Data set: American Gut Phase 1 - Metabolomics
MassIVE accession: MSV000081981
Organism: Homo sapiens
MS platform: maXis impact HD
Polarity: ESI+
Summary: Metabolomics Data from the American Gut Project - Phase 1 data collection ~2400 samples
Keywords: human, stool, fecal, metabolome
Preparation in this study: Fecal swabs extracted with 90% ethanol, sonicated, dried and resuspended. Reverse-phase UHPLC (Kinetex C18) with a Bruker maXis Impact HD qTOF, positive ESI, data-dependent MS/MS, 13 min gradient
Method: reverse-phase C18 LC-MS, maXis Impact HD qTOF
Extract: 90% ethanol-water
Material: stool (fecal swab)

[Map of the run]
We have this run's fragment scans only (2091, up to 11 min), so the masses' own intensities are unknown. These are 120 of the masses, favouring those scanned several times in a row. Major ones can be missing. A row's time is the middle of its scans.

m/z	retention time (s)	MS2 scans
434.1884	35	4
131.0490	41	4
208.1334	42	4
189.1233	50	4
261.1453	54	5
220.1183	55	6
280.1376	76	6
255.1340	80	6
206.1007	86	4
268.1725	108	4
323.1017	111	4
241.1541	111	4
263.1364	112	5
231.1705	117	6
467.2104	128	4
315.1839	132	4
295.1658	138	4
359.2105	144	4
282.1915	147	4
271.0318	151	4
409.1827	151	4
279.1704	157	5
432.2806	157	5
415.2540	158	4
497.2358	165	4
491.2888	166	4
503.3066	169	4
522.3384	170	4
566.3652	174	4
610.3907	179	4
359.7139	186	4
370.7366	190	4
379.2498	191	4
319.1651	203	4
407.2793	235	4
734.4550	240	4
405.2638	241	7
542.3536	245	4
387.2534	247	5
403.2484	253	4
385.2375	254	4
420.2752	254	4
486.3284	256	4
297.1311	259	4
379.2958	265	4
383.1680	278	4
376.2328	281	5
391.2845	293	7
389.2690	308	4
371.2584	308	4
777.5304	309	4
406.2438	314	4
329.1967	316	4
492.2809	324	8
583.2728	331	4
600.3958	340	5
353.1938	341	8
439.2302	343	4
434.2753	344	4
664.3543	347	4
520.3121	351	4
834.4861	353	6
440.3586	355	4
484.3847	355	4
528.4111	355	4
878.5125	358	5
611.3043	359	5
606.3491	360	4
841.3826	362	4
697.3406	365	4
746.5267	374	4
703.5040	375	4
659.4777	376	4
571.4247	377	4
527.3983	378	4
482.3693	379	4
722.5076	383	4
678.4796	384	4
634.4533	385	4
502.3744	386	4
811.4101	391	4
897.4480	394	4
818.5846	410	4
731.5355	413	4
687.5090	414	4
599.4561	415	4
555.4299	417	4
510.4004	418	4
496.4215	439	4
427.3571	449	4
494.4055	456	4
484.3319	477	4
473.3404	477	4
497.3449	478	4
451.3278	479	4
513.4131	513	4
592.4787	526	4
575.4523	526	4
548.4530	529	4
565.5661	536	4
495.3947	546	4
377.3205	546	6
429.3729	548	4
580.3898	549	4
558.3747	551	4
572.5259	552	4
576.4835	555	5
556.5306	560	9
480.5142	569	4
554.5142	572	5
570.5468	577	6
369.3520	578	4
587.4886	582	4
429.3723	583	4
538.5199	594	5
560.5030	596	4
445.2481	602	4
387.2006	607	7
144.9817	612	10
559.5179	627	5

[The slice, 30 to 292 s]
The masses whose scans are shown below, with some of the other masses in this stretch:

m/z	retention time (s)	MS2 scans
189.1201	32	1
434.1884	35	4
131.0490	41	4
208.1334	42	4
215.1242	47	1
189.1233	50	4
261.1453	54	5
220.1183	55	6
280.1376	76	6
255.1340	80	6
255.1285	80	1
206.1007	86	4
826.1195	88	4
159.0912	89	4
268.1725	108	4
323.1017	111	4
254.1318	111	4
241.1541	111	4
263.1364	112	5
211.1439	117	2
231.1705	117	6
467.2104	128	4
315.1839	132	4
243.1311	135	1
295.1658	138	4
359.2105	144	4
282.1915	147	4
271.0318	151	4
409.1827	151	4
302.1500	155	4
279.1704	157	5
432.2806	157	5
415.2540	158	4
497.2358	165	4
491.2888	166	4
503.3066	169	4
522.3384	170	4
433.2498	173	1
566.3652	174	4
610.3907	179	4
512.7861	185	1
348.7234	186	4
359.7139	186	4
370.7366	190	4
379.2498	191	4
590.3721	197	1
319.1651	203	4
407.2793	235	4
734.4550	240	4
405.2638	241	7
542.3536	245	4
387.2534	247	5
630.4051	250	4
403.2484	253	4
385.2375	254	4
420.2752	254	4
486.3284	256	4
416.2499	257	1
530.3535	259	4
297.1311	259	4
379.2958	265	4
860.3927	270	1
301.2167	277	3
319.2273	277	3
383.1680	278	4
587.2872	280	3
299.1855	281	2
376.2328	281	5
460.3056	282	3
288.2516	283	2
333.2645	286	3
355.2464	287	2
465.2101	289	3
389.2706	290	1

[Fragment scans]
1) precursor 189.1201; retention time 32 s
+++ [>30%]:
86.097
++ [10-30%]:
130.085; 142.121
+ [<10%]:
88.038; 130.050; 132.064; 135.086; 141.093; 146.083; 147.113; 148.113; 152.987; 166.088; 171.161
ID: Unassigned.

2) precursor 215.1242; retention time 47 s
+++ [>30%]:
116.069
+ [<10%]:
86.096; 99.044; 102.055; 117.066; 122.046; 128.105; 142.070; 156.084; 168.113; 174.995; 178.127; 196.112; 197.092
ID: Fragments with one fitting formula: 86.096 C5H12N+.

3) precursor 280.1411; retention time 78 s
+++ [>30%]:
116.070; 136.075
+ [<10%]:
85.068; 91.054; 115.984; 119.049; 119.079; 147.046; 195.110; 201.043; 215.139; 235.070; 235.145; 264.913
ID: Fragments with one fitting formula: 116.070 C5H10NO2+, 91.054 C7H7+.

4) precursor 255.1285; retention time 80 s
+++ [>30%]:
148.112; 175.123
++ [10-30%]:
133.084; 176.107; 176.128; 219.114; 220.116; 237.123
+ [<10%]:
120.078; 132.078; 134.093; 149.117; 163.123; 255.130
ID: Tentative formulas, best first: C11H19N4OS+ 0.19. Fragments with one fitting formula: 148.112 C10H14N+.

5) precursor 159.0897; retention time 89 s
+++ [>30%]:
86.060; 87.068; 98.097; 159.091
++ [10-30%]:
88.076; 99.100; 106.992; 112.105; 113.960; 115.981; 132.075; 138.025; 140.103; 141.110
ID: Fragments with one fitting formula: 98.097 C6H12N+, 88.076 C4H10NO+, 86.060 C4H8NO+.

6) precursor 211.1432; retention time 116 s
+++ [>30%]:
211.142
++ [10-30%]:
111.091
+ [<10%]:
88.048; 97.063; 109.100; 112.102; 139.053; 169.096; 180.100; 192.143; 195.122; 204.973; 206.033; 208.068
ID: Tentative composition C11H19N2O2+. This scan alone may not settle the call.

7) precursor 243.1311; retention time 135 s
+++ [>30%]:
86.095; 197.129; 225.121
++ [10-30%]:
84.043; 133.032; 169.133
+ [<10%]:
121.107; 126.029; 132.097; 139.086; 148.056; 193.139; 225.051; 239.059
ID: Precursor loses H2O to 225.121. Fragments with one fitting formula: 84.043 C4H6NO+. Possible markers: 84.043 (glutamate or glutamine fragment).

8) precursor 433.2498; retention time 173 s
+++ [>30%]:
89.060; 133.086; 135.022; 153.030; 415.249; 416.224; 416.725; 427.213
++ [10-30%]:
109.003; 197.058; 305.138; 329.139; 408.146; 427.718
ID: Precursor loses NH3 to 416.224. Fragments with one fitting formula: 89.060 C4H9O2+. Possible markers: 89.060 (polyethylene glycol unit).

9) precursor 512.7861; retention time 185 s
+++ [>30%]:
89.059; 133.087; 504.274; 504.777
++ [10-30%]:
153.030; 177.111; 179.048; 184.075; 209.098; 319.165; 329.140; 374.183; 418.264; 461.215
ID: Fragments with one fitting formula: 89.059 C4H9O2+. Possible markers: 89.059 (polyethylene glycol unit).

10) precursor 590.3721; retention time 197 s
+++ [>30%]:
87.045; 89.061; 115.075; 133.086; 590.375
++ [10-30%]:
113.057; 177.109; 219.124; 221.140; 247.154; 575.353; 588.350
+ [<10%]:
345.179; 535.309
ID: Tentative composition C26H56NO13+. The call may need more than this one scan.
Peak formulas, by exact mass: 590.375 C26H56NO13+ precursor; 247.154 C12H23O5+; 221.140 C13H19NO2+•; 219.124 C13H17NO2+•; 115.075 C6H11O2+; 89.061 C4H9O2+; 87.045 C4H7O2+

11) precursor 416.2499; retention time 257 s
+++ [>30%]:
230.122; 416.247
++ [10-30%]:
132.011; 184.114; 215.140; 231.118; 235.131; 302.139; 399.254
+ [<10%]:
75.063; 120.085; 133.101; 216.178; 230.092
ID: No confident match or formula.

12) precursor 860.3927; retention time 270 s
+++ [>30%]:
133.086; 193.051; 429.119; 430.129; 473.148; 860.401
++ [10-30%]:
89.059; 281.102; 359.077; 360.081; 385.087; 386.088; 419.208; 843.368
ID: Precursor loses NH3 to 843.368. Fragments with one fitting formula: 89.059 C4H9O2+. Possible markers: 89.059 (polyethylene glycol unit).

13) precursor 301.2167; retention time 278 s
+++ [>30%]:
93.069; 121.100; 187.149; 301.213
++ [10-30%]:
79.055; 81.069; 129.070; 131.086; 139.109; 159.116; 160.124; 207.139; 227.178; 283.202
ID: Fragments with one fitting formula: 159.116 C12H15+, 129.070 C10H9+, 93.069 C7H9+, 81.069 C6H9+.

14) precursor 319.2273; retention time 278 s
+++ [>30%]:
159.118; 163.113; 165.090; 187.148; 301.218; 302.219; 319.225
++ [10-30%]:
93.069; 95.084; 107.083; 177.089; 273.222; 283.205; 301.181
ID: Composition C20H31O3+; not identified further.

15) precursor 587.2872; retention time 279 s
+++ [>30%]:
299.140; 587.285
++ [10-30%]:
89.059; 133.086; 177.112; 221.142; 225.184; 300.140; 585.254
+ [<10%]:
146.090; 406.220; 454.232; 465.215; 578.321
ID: Tentative composition C33H39N4O6+. This scan alone may not settle the call.
Peak formulas, by exact mass: 587.285 C33H39N4O6+ precursor; 465.215 C30H29N2O3+ (loss of C3H10N2O3); 454.232 C25H32N3O5+ (loss of C8H7NO); 299.140 C17H19N2O3+; 225.184 C14H25O2+; 221.142 C13H19NO2+•
Structure candidates for C33H38N4O6 [M+H]+, most likely first: CC=C1C(=Cc2[nH]c(C=c3[nH]c(=CC4=NC(=O)C(CC)=C4C)c(C)c3CCC(=O)O)c(CCC(=O)O)c2C)N=C(O)C1C, p=0.15; C=Cc1c(CC2=NC(=O)C(CCC(=O)O)=C2C)[nH]c(Cc2[nH]c(CC3=NC(=O)C(CCC(=O)O)=C3C)c(C)c2CC)c1C, p=0.03; none of these, p=0.82

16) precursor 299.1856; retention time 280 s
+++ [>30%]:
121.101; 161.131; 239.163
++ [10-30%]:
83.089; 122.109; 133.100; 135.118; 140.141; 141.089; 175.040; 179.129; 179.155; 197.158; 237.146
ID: Tentative composition C16H27O5+.
Peak formulas, by exact mass: 239.163 C14H23O3+ (loss of C2H4O2); 161.131 C12H17+ (loss of C4H10O5); 121.101 C9H13+ (loss of C7H14O5)
Structure candidates for C16H26O5 [M+H]+, most likely first: COC1OC(OC(C)=O)C23OCCC2C(C)CCC3C1C, p=0.14; methyl 7-[(5S)-2-acetyloxy-5-formylcyclopentyl]heptanoate, COC(=O)CCCCCCC1C(C=O)CCC1OC(C)=O, p=0.04; none of these, p=0.82

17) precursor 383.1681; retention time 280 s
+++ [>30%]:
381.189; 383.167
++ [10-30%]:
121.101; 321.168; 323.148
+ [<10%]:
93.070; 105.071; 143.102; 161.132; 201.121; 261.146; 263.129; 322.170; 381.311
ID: C17H28NaO8+; most likely C17H28O8 as [M+Na]+. No structure assigned.

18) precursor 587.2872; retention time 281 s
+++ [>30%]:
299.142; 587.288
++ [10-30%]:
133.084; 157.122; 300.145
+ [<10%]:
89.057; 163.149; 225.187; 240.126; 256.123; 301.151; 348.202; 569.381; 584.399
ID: Tentative composition C33H39N4O6+. This scan alone may not settle the call.
Peak formulas, by exact mass: 587.288 C33H39N4O6+ precursor; 299.142 C22H19O+; 256.123 C20H16+•; 240.126 C15H16N2O+•; 157.122 C9H17O2+

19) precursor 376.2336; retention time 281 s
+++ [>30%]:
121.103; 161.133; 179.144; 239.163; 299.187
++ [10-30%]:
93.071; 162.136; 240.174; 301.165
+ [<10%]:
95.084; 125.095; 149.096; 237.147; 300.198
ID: C18H34NO7+; most likely C18H30O7 as [M+NH4]+. No structure assigned. This scan alone may not settle the call.
Peak formulas, by exact mass: 301.165 C15H25O6+ (loss of C3H9NO); 240.174 C17H22N+; 239.163 C14H23O3+ (loss of C4H11NO4); 179.144 C12H19O+ (loss of C6H15NO6); 161.133 C12H17+; 149.096 C10H13O+; 125.095 C8H13O+

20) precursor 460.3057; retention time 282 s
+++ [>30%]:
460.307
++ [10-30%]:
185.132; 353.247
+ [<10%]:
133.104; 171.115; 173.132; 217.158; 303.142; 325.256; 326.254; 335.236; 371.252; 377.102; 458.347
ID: Tentative composition C27H42NO5+.

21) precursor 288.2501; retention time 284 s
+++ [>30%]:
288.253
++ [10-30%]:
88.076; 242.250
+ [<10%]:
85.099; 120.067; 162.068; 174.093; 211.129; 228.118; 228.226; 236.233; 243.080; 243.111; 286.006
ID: Fragments with one fitting formula: 88.076 C4H10NO+.

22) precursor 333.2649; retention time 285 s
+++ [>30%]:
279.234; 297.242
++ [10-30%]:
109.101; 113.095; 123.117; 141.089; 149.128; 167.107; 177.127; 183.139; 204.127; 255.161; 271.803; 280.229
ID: Composition C18H37O5+; not identified further. This scan alone may not settle the call.

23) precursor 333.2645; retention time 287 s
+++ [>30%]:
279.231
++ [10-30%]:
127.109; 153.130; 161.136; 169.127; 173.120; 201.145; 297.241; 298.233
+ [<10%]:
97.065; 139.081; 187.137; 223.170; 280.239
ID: Composition C18H37O5+; not identified further. This scan alone may not settle the call.
Peak formulas, by exact mass: 297.241 C18H33O3+ (loss of 2 H2O); 279.231 C18H31O2+ (loss of 3 H2O); 97.065 C6H9O+

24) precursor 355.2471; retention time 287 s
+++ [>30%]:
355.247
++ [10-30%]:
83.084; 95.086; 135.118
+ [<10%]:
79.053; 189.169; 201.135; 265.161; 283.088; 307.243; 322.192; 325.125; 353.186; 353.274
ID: Tentative composition C18H36NaO5+. Another ion of the same compound would help confirm this.

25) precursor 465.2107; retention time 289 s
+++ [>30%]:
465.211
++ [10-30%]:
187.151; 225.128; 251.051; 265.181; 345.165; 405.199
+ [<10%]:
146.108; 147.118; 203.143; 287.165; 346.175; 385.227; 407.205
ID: Tentative composition C22H34NaO9+. This scan alone may not settle the call.

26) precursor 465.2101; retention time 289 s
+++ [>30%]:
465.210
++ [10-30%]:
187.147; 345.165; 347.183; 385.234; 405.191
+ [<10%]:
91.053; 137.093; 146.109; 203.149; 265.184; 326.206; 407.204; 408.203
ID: Tentative composition C22H34NaO9+.

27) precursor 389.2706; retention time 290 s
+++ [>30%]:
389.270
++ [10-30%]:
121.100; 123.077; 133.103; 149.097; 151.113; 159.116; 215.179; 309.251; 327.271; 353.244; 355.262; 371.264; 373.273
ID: Tentative composition C24H37O4+. This scan alone may not settle the call.

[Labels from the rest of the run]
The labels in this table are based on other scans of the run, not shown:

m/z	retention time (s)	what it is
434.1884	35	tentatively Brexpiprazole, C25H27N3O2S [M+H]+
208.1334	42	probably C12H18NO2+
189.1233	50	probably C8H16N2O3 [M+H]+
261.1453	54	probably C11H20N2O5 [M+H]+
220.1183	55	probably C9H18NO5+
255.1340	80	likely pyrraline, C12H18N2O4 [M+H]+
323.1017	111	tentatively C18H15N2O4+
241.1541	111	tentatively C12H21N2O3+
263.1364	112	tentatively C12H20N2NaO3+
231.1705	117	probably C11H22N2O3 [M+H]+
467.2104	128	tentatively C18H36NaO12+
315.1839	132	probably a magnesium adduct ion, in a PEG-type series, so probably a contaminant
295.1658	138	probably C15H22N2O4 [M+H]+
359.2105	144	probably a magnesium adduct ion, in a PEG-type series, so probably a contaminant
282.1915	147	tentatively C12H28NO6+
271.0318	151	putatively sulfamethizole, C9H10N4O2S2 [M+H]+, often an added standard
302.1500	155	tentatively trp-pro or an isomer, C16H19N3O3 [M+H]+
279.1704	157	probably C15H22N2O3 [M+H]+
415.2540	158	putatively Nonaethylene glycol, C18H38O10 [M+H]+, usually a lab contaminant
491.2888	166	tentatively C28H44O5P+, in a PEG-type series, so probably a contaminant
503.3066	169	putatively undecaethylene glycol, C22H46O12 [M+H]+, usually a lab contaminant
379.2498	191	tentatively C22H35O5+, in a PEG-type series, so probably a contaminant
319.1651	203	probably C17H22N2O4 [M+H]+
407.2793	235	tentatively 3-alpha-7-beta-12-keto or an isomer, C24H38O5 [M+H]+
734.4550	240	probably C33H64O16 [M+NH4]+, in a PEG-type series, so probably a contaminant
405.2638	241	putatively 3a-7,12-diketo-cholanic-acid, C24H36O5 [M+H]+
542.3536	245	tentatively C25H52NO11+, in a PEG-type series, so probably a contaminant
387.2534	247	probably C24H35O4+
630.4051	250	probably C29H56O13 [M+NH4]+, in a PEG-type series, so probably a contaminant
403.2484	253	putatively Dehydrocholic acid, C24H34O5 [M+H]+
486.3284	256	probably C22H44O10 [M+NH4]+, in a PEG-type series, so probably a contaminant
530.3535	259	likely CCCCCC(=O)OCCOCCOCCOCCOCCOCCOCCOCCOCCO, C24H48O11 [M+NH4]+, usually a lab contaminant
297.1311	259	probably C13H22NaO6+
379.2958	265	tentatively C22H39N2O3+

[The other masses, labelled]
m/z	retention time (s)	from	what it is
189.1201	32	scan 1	unlabelled
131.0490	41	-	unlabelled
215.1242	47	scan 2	unlabelled
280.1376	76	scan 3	unlabelled
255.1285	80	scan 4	unlabelled
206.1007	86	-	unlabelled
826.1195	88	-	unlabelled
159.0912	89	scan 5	unlabelled
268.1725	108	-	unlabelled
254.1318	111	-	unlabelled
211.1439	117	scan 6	tentatively C11H19N2O2+
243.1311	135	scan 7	unlabelled
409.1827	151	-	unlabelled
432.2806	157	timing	probably [M+NH4]+ of the molecule that gives 415.2540 (putatively Nonaethylene glycol), usually a lab contaminant
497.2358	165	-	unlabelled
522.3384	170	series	likely an ethoxylated polymer, one of a series with steps of C2H4O
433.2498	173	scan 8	unlabelled
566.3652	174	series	likely an ethoxylated polymer, one of a series with steps of C2H4O
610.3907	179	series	likely an ethoxylated polymer, one of a series with steps of C2H4O
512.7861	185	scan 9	unlabelled
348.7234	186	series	likely an ethoxylated polymer, one of a series with steps of C2H4O
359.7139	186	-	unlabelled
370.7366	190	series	likely an ethoxylated polymer, one of a series with steps of C2H4O
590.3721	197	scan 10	tentatively C26H56NO13+
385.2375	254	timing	probably [M+H-H2O]+ of the molecule that gives 403.2484 (putatively Dehydrocholic acid)
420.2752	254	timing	probably [M+NH4]+ of the molecule that gives 403.2484 (putatively Dehydrocholic acid)
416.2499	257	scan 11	unlabelled
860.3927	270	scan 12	unlabelled
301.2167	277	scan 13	unlabelled
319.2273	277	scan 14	probably C20H31O3+
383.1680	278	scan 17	probably C17H28O8 [M+Na]+
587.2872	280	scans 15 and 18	tentatively C33H39N4O6+
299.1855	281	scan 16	tentatively C16H27O5+
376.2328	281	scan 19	probably C18H30O7 [M+NH4]+
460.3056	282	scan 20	tentatively C27H42NO5+
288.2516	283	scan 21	unlabelled
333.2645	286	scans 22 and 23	probably C18H37O5+
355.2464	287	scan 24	tentatively C18H36NaO5+
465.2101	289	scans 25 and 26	tentatively C22H34NaO9+
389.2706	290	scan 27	tentatively C24H37O4+

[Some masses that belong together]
- At 158 s, 2 masses probably come from one molecule, putatively Nonaethylene glycol (C18H38O10), usually a lab contaminant: 415.2540 [M+H]+ and 432.2806 [M+NH4]+.
- At 253 s, 3 masses probably come from one molecule, putatively Dehydrocholic acid (C24H34O5): 403.2484 [M+H]+, 420.2752 [M+NH4]+ and 385.2375 [M+H-H2O]+.